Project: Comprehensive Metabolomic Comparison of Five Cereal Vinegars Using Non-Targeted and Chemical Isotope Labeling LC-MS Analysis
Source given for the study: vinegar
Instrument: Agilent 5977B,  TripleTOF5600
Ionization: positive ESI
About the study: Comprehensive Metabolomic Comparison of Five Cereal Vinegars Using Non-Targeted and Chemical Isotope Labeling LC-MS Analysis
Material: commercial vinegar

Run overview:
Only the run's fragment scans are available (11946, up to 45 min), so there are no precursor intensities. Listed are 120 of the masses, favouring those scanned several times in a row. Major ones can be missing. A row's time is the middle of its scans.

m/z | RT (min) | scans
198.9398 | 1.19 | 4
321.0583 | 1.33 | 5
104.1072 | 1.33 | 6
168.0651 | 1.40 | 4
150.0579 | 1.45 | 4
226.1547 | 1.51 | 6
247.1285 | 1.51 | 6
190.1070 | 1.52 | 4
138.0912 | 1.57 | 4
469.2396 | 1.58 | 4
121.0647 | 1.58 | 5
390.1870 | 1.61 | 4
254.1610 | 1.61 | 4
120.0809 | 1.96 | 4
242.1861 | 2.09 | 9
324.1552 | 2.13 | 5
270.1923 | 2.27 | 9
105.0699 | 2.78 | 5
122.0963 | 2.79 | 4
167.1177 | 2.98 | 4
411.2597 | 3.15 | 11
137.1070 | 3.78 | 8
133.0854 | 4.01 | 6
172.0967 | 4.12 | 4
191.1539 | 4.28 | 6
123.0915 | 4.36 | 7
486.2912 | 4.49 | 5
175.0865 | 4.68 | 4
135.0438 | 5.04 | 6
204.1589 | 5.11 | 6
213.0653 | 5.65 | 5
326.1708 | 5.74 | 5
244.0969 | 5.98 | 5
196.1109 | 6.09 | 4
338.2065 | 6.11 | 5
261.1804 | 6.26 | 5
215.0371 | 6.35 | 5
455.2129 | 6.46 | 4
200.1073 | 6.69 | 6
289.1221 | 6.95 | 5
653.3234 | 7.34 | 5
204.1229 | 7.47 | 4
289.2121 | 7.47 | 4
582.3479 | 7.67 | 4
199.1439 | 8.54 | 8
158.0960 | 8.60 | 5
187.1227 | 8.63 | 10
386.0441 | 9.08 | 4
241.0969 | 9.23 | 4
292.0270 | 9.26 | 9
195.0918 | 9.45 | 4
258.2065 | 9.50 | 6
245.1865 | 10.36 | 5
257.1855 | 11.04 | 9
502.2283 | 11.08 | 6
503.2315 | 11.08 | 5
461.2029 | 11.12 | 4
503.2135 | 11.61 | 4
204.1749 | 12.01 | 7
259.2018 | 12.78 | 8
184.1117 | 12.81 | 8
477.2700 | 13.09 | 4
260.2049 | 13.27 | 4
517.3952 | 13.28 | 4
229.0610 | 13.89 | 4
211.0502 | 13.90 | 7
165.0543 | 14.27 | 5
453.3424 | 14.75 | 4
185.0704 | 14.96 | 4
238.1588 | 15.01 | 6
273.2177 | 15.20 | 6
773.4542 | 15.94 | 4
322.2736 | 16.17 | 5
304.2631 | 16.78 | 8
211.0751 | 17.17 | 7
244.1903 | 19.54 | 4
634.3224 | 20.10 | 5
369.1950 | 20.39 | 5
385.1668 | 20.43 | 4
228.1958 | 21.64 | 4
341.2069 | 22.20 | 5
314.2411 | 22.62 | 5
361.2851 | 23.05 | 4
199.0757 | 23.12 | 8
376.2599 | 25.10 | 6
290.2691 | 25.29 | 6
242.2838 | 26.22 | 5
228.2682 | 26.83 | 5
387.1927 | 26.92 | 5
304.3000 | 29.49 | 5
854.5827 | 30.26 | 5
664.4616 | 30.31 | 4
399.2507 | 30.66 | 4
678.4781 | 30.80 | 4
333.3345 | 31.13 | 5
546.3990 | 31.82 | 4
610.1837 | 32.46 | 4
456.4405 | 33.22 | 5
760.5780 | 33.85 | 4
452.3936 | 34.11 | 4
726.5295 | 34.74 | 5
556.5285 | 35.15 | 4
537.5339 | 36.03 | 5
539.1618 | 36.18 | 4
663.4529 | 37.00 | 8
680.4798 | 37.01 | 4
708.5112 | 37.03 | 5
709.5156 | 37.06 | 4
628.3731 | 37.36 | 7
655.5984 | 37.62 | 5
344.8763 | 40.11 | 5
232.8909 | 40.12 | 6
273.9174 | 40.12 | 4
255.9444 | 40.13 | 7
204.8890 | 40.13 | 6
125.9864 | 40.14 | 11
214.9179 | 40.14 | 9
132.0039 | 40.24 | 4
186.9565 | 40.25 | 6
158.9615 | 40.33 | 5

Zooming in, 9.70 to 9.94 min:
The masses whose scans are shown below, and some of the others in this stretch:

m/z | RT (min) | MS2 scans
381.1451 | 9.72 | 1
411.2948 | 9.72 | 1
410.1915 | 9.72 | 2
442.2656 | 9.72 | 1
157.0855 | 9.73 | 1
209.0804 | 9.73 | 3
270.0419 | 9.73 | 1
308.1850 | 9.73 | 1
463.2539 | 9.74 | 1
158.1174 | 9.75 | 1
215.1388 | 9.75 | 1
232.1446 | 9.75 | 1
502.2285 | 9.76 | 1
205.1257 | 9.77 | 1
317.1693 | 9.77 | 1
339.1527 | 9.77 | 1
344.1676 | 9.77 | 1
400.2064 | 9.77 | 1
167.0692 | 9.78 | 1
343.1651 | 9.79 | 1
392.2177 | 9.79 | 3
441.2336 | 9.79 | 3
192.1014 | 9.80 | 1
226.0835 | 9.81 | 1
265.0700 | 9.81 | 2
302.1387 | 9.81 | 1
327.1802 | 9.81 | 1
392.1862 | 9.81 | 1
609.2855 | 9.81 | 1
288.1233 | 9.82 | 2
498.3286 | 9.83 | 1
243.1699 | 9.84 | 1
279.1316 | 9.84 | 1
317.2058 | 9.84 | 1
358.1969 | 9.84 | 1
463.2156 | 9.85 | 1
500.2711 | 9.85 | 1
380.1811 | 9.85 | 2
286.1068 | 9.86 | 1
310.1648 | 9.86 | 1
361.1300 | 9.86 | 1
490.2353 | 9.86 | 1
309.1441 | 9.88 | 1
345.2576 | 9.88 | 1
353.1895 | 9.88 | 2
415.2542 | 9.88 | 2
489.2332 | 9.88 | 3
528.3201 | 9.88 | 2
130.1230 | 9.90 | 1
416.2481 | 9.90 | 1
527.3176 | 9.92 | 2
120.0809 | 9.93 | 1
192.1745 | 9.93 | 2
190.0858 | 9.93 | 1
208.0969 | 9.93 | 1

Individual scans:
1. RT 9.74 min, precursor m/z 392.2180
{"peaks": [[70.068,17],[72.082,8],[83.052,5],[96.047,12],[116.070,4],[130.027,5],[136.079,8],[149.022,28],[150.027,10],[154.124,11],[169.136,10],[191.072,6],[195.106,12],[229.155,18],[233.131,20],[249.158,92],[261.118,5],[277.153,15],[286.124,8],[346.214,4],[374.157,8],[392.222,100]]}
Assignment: C20H30N3O5+; most likely C20H29N3O5 as [M+H]+. No structure assigned.
Assigned peaks: m/z 72.082 C4H10N+; m/z 116.070 C5H10NO2+; m/z 154.124 C9H16NO+; m/z 195.106 C14H13N+•; m/z 229.155 C11H21N2O3+; m/z 346.214 C19H28N3O3+ (loss of CH2O2); m/z 392.222 C20H30N3O5+ precursor

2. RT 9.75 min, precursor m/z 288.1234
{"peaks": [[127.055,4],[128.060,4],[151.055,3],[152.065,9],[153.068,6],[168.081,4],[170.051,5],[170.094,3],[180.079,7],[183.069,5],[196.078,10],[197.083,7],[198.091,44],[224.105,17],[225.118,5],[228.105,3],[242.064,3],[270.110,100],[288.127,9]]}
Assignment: C16H18NO4+; most likely C16H17NO4 as [M+H]+. No structure assigned.

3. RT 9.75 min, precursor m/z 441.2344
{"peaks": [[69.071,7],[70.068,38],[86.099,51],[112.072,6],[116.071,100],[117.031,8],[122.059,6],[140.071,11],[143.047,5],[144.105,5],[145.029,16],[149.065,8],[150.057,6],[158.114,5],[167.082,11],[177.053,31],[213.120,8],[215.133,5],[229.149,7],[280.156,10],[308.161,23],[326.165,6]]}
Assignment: C20H33N4O7+; most likely C20H32N4O7 as [M+H]+. No structure assigned.
Assigned peaks: m/z 69.071 C5H9+; m/z 116.071 C5H10NO2+; m/z 140.071 C7H10NO2+; m/z 145.029 C9H5O2+; m/z 167.082 C8H11N2O2+; m/z 177.053 C8H7N3O2+•; m/z 213.120 C5H17N4O5+; m/z 280.156 C15H22NO4+; m/z 308.161 C15H22N3O4+
Ranked candidates for C20H32N4O7 [M+H]+: CCC(C)C(NC(=O)C(NC(=O)C1CCC(=O)N1)C(C)O)C(=O)N1CCCC1C(=O)O (in silico), p=0.05; CC(C)CC(NC(=O)C(NC(=O)C1CCC(=O)N1)C(C)O)C(=O)N1CCCC1C(=O)O (in silico), p=0.05; something else, p=0.90

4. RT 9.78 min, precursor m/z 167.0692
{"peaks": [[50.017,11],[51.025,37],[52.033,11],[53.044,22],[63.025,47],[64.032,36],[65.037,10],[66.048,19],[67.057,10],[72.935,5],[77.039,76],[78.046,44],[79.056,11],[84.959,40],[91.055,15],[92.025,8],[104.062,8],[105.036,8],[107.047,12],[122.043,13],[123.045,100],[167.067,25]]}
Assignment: C9H11O3+; most likely C9H10O3 as [M+H]+. No structure assigned.
Assigned peaks: m/z 64.032 C5H4+•; m/z 77.039 C6H5+ (loss of C3H6O3); m/z 78.046 C6H6+•; m/z 91.055 C7H7+ (loss of C2H4O3); m/z 123.045 C7H7O2+ (loss of C2H4O)

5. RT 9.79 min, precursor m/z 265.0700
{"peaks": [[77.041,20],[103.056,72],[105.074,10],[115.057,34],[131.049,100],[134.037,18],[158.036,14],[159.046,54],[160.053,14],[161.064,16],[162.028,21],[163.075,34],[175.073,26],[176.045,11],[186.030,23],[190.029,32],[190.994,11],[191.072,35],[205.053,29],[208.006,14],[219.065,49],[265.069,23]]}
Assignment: The ion is C13H13O6+. A better scan would help confirm this.
Assigned peaks: m/z 103.056 C8H7+; m/z 131.049 C9H7O+; m/z 134.037 C8H6O2+•; m/z 158.036 C10H6O2+•; m/z 163.075 C10H11O2+; m/z 191.072 C11H11O3+ (loss of C2H2O3); m/z 219.065 C12H11O4+ (loss of CH2O2); m/z 265.069 C13H13O6+ precursor
Ranked candidates for C13H12O6 [M+H]+: COc1cc(O)c2c(=O)oc(C(C)C(=O)O)cc2c1, p=0.08; COc1cc(O)c2c(c1)C1OC(=O)CC1(C)OC2=O, p=0.05; something else, p=0.87

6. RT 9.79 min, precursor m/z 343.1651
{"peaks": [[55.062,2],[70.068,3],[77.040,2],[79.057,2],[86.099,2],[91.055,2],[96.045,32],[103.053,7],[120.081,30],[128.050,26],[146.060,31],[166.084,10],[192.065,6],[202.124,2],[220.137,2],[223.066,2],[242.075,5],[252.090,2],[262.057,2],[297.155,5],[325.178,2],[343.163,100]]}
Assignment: C19H23N2O4+; most likely C19H22N2O4 as [M+H]+. No structure assigned. Class: Carboxylic acids and derivatives.
Assigned peaks: m/z 77.040 C6H5+; m/z 91.055 C7H7+; m/z 96.045 C5H6NO+; m/z 120.081 C8H10N+; m/z 128.050 C9H6N+; m/z 146.060 C9H8NO+; m/z 192.065 C10H10NO3+; m/z 202.124 C13H16NO+; m/z 343.163 C19H23N2O4+ precursor

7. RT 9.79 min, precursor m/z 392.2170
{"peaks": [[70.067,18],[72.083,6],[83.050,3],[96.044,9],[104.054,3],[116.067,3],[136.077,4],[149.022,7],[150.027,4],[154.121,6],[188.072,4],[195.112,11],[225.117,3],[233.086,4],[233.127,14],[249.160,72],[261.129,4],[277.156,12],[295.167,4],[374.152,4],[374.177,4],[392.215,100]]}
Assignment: Candidate ion formulas, none certain: C20H30N3O5+, score 0.09. Low-mass fragments fit 136.077 C8H10NO+.

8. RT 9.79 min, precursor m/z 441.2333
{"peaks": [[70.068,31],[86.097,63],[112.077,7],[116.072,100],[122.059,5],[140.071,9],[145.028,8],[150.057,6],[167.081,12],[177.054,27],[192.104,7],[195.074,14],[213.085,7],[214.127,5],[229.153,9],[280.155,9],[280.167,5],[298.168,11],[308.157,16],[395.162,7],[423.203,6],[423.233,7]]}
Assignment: C20H33N4O7+; most likely C20H32N4O7 as [M+H]+. No structure assigned.
Assigned peaks: m/z 86.097 C5H12N+; m/z 112.077 C6H10NO+; m/z 116.072 C5H10NO2+; m/z 140.071 C7H10NO2+; m/z 145.028 C9H5O2+; m/z 177.054 C10H9O3+; m/z 280.155 C15H22NO4+; m/z 280.167 C14H22N3O3+; m/z 298.168 C18H22N2O2+•
Ranked candidates for C20H32N4O7 [M+H]+: CCC(C)C(NC(=O)C(NC(=O)C1CCC(=O)N1)C(C)O)C(=O)N1CCCC1C(=O)O (in silico), p=0.05; CC(C)CC(NC(=O)C(NC(=O)C1CCC(=O)N1)C(C)O)C(=O)N1CCCC1C(=O)O (in silico), p=0.05; something else, p=0.90

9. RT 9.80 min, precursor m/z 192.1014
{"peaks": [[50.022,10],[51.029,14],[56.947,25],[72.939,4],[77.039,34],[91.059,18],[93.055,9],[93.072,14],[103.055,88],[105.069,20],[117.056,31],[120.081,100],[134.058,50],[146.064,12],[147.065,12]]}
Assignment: Ion formula probably C11H14NO2+. This spectrum alone may not be enough to confirm it.
Assigned peaks: m/z 77.039 C6H5+; m/z 103.055 C8H7+ (loss of C3H7NO2); m/z 105.069 C8H9+ (loss of C3H5NO2); m/z 120.081 C8H10N+ (loss of C3H4O2)

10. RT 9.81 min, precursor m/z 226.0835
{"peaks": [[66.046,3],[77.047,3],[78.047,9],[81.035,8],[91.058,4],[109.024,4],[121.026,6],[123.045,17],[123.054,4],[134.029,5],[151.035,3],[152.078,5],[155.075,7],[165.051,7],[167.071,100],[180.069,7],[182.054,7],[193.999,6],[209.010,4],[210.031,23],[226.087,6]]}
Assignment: Candidate ion formulas, none certain: C7H17NO5P+, score 0.21. Low-mass fragments fit 123.045 C7H7O2+, 81.035 C5H5O+.

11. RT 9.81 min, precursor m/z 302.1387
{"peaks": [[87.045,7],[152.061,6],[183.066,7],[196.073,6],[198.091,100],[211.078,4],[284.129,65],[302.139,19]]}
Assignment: Ion formula probably C17H20NO4+.
Assigned peaks: m/z 87.045 C4H7O2+; m/z 183.066 C9H11O4+; m/z 198.091 C13H12NO+; m/z 284.129 C17H18NO3+ (loss of H2O); m/z 302.139 C17H20NO4+ precursor

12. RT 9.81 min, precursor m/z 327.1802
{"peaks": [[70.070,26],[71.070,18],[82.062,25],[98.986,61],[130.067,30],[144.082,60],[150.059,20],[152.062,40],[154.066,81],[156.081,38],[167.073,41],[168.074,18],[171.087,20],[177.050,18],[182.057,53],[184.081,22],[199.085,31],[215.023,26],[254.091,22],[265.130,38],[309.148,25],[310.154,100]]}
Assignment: Ion formula probably C18H23N4O2+.

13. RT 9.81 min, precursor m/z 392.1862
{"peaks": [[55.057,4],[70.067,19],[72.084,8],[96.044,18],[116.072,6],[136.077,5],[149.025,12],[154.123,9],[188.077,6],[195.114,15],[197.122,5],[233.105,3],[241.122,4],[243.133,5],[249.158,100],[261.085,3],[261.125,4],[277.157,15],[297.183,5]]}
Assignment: C16H30N3O6S+; most likely C16H29N3O6S as [M+H]+. No structure assigned. A better scan would help confirm this.
Assigned peaks: m/z 96.044 C5H6NO+; m/z 136.077 C8H10NO+; m/z 154.123 C9H16NO+; m/z 195.114 C10H15N2O2+; m/z 243.133 C11H19N2O4+; m/z 261.125 C14H17N2O3+; m/z 277.157 C15H21N2O3+
Ranked candidates for C16H29N3O6S [M+H]+: Met-Glu-Leu, CSCCC(N)C(=O)NC(CCC(=O)O)C(=O)NC(CC(C)C)C(=O)O, p=0.07; Met-Glu-Ile, CCC(C)C(NC(=O)C(CCC(=O)O)NC(=O)C(N)CCSC)C(=O)O, p=0.05; something else, p=0.88

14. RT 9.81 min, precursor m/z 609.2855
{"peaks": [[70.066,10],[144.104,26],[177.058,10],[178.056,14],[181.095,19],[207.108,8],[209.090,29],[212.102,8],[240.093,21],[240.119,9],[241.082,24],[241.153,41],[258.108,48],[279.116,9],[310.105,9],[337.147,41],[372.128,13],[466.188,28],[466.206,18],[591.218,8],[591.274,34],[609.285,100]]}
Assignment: Low-mass fragments fit 70.066 C4H8N+. Commonly read as 70.066 (proline immonium), though other structures fit.

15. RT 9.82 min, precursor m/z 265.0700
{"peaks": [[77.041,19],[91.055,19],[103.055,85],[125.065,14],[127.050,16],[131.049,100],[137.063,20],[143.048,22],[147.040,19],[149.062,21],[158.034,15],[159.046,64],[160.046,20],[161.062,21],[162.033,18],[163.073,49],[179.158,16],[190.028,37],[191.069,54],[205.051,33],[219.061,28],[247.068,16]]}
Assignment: The ion is C13H13O6+. A better scan would help confirm this.

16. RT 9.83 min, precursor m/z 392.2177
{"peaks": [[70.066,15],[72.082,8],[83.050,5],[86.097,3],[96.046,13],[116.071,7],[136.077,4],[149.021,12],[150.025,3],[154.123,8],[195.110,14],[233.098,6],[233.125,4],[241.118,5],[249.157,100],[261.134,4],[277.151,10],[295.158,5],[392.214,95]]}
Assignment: Low-mass fragments fit 116.071 C5H10NO2+, 70.066 C4H8N+.

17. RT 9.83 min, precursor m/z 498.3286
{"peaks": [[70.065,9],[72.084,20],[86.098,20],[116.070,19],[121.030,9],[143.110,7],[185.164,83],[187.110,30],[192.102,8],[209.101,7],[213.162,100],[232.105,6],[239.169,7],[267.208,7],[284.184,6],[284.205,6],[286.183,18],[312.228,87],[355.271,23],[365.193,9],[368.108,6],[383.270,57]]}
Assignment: C24H44N5O6+; most likely C24H43N5O6 as [M+H]+. No structure assigned.
Assigned peaks: m/z 70.065 C4H8N+; m/z 116.070 C5H10NO2+; m/z 185.164 C10H21N2O+; m/z 187.110 C11H13N3+•; m/z 192.102 C11H14NO2+; m/z 232.105 C7H14N5O4+; m/z 267.208 C15H27N2O2+; m/z 284.184 C10H26N3O6+; m/z 312.228 C16H30N3O3+; m/z 355.271 C18H35N4O3+

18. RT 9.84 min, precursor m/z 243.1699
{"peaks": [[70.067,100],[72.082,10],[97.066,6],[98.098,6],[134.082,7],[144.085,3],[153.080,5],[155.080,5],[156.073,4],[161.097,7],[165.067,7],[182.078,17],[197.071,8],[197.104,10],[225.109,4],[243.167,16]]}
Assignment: Ion formula probably C12H23N2O3+. Some main peaks are unassigned, so the spectrum may be mixed.

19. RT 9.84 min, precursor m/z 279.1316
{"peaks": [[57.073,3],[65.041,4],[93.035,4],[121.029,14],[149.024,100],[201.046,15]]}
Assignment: Ion formula probably C14H19N2O4+. This ion alone may not settle the call.
Assigned peaks: m/z 121.029 C7H5O2+; m/z 149.024 C8H5O3+

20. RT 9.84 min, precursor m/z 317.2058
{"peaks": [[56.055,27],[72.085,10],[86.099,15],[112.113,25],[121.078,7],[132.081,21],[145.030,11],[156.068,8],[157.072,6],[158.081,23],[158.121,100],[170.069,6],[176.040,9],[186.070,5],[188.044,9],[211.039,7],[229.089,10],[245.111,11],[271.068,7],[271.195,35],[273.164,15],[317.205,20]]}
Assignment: Low-mass fragments fit 132.081 C9H10N+, 112.113 C7H14N+.

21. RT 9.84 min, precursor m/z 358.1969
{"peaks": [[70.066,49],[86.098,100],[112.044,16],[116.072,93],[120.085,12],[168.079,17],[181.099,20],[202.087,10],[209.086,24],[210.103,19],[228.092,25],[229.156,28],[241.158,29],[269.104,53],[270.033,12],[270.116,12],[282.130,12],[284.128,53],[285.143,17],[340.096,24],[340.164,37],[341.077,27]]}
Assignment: C16H28N3O6+; most likely C16H27N3O6 as [M+H]+. No structure assigned.
Assigned peaks: m/z 70.066 C4H8N+; m/z 86.098 C5H12N+; m/z 116.072 C5H10NO2+; m/z 168.079 C9H12O3+•; m/z 210.103 C13H12N3+; m/z 229.156 C11H21N2O3+; m/z 241.158 C15H19N3+•; m/z 269.104 C13H17O6+ (loss of C3H11N3); m/z 285.143 C13H21N2O5+ (loss of C3H7NO); m/z 340.164 C16H24N2O6+•
Ranked candidates for C16H27N3O6 [M+H]+: Glu-Ile-Pro, CCC(C)C(NC(=O)C(N)CCC(=O)O)C(=O)N1CCCC1C(=O)O, p=0.06; Glu-Leu-Pro, CC(C)CC(NC(=O)C(N)CCC(=O)O)C(=O)N1CCCC1C(=O)O, p=0.05; something else, p=0.89

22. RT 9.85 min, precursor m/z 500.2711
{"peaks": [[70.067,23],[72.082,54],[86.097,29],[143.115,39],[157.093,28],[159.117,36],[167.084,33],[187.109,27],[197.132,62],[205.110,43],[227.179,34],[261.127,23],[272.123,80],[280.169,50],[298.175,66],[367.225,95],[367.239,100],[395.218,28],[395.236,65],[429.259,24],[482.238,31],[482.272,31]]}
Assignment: Low-mass fragments fit 86.097 C5H12N+, 72.082 C4H10N+. Commonly read as 86.097 (leucine or isoleucine immonium), though other structures fit.

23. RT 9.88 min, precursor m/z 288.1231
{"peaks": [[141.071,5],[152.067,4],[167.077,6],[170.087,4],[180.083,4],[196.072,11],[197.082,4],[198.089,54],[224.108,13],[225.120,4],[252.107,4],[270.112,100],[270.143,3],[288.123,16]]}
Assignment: C16H18NO4+; most likely C16H17NO4 as [M+H]+. No structure assigned.
Assigned peaks: m/z 141.071 C11H9+; m/z 197.082 C10H13O4+ (loss of C6H5N); m/z 198.089 C10H14O4+•; m/z 224.108 C15H14NO+ (loss of CH2O2 + H2O); m/z 270.112 C16H16NO3+ (loss of H2O); m/z 288.123 C16H18NO4+ precursor

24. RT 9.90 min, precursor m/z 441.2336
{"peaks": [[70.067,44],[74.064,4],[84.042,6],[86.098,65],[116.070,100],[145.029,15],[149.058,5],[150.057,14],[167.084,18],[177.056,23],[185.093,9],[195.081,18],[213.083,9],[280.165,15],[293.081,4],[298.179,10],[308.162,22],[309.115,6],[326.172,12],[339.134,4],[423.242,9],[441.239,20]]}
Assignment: C20H33N4O7+; most likely C20H32N4O7 as [M+H]+. No structure assigned.
Assigned peaks: m/z 86.098 C5H12N+; m/z 116.070 C5H10NO2+; m/z 145.029 C9H5O2+; m/z 177.056 C10H9O3+; m/z 185.093 C8H13N2O3+; m/z 195.081 C14H11O+; m/z 213.083 C4H13N4O6+; m/z 280.165 C14H22N3O3+; m/z 308.162 C15H22N3O4+; m/z 326.172 C15H24N3O5+; m/z 441.239 C20H33N4O7+ precursor
Ranked candidates for C20H32N4O7 [M+H]+: CCC(C)C(NC(=O)C(NC(=O)C1CCC(=O)N1)C(C)O)C(=O)N1CCCC1C(=O)O (in silico), p=0.05; CC(C)CC(NC(=O)C(NC(=O)C1CCC(=O)N1)C(C)O)C(=O)N1CCCC1C(=O)O (in silico), p=0.05; something else, p=0.90

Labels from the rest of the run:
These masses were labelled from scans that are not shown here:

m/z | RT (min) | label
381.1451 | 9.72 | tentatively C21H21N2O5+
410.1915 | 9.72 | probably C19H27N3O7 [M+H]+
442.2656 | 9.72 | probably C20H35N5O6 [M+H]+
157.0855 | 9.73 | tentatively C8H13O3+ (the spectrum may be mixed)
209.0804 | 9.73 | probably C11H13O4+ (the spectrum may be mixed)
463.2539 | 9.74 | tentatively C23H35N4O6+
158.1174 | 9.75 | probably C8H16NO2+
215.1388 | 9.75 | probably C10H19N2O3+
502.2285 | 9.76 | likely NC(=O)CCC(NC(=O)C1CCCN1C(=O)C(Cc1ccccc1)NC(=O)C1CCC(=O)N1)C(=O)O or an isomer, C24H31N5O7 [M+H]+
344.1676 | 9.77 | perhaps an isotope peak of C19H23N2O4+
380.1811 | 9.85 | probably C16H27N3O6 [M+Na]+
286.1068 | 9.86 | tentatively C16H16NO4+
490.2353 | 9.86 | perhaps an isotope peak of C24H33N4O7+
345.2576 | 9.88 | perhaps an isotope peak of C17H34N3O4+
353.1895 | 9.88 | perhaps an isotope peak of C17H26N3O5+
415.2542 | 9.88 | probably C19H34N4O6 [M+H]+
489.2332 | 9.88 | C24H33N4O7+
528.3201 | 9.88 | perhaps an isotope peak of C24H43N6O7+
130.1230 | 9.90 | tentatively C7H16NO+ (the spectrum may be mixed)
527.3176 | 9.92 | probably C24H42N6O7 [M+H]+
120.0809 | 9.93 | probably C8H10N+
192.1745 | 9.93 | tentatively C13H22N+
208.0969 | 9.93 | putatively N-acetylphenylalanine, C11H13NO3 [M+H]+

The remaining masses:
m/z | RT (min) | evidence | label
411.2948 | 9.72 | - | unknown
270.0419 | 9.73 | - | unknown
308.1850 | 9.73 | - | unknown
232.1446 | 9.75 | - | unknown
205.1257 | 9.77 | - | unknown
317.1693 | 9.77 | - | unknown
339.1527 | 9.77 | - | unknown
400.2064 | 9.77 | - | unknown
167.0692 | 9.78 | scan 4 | probably C9H10O3 [M+H]+
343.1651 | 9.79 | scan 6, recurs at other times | probably C19H22N2O4 [M+H]+ (perhaps background, or a peak's tail)
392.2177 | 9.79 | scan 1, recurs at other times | probably C20H29N3O5 [M+H]+ (perhaps background, or a peak's tail)
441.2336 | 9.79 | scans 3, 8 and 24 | probably C20H32N4O7 [M+H]+
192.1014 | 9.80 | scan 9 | tentatively C11H14NO2+
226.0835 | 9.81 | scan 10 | unknown
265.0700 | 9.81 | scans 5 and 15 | probably C13H13O6+
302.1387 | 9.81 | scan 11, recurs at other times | tentatively C17H20NO4+ (perhaps background, or a peak's tail)
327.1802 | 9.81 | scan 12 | tentatively C18H23N4O2+
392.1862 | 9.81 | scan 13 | probably C16H29N3O6S [M+H]+
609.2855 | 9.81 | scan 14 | unknown
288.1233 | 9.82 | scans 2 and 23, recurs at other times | probably C16H17NO4 [M+H]+ (perhaps background, or a peak's tail)
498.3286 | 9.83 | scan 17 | probably C24H43N5O6 [M+H]+
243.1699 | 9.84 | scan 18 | tentatively C12H23N2O3+ (the spectrum may be mixed)
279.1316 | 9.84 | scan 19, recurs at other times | tentatively C14H19N2O4+ (perhaps background, or a peak's tail)
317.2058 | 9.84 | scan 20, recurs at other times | unknown (perhaps background, or a peak's tail)
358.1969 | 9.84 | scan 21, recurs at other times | probably C16H27N3O6 [M+H]+ (perhaps background, or a peak's tail)
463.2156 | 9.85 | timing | probably [M+Na]+ of the molecule that gives 441.2336 (C20H32N4O7)
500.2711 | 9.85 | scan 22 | unknown
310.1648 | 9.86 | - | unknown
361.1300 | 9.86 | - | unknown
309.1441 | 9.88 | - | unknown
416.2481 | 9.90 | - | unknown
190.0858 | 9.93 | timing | probably [M+H-H2O]+ of the molecule that gives 208.0969 (putatively N-acetylphenylalanine)

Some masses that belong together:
- At 9.79 min, 2 masses probably come from one molecule, C20H32N4O7: 441.2336 [M+H]+ and 463.2156 [M+Na]+.
- At 9.93 min, 2 masses probably come from one molecule, putatively N-acetylphenylalanine (C11H13NO3): 208.0969 [M+H]+ and 190.0858 [M+H-H2O]+.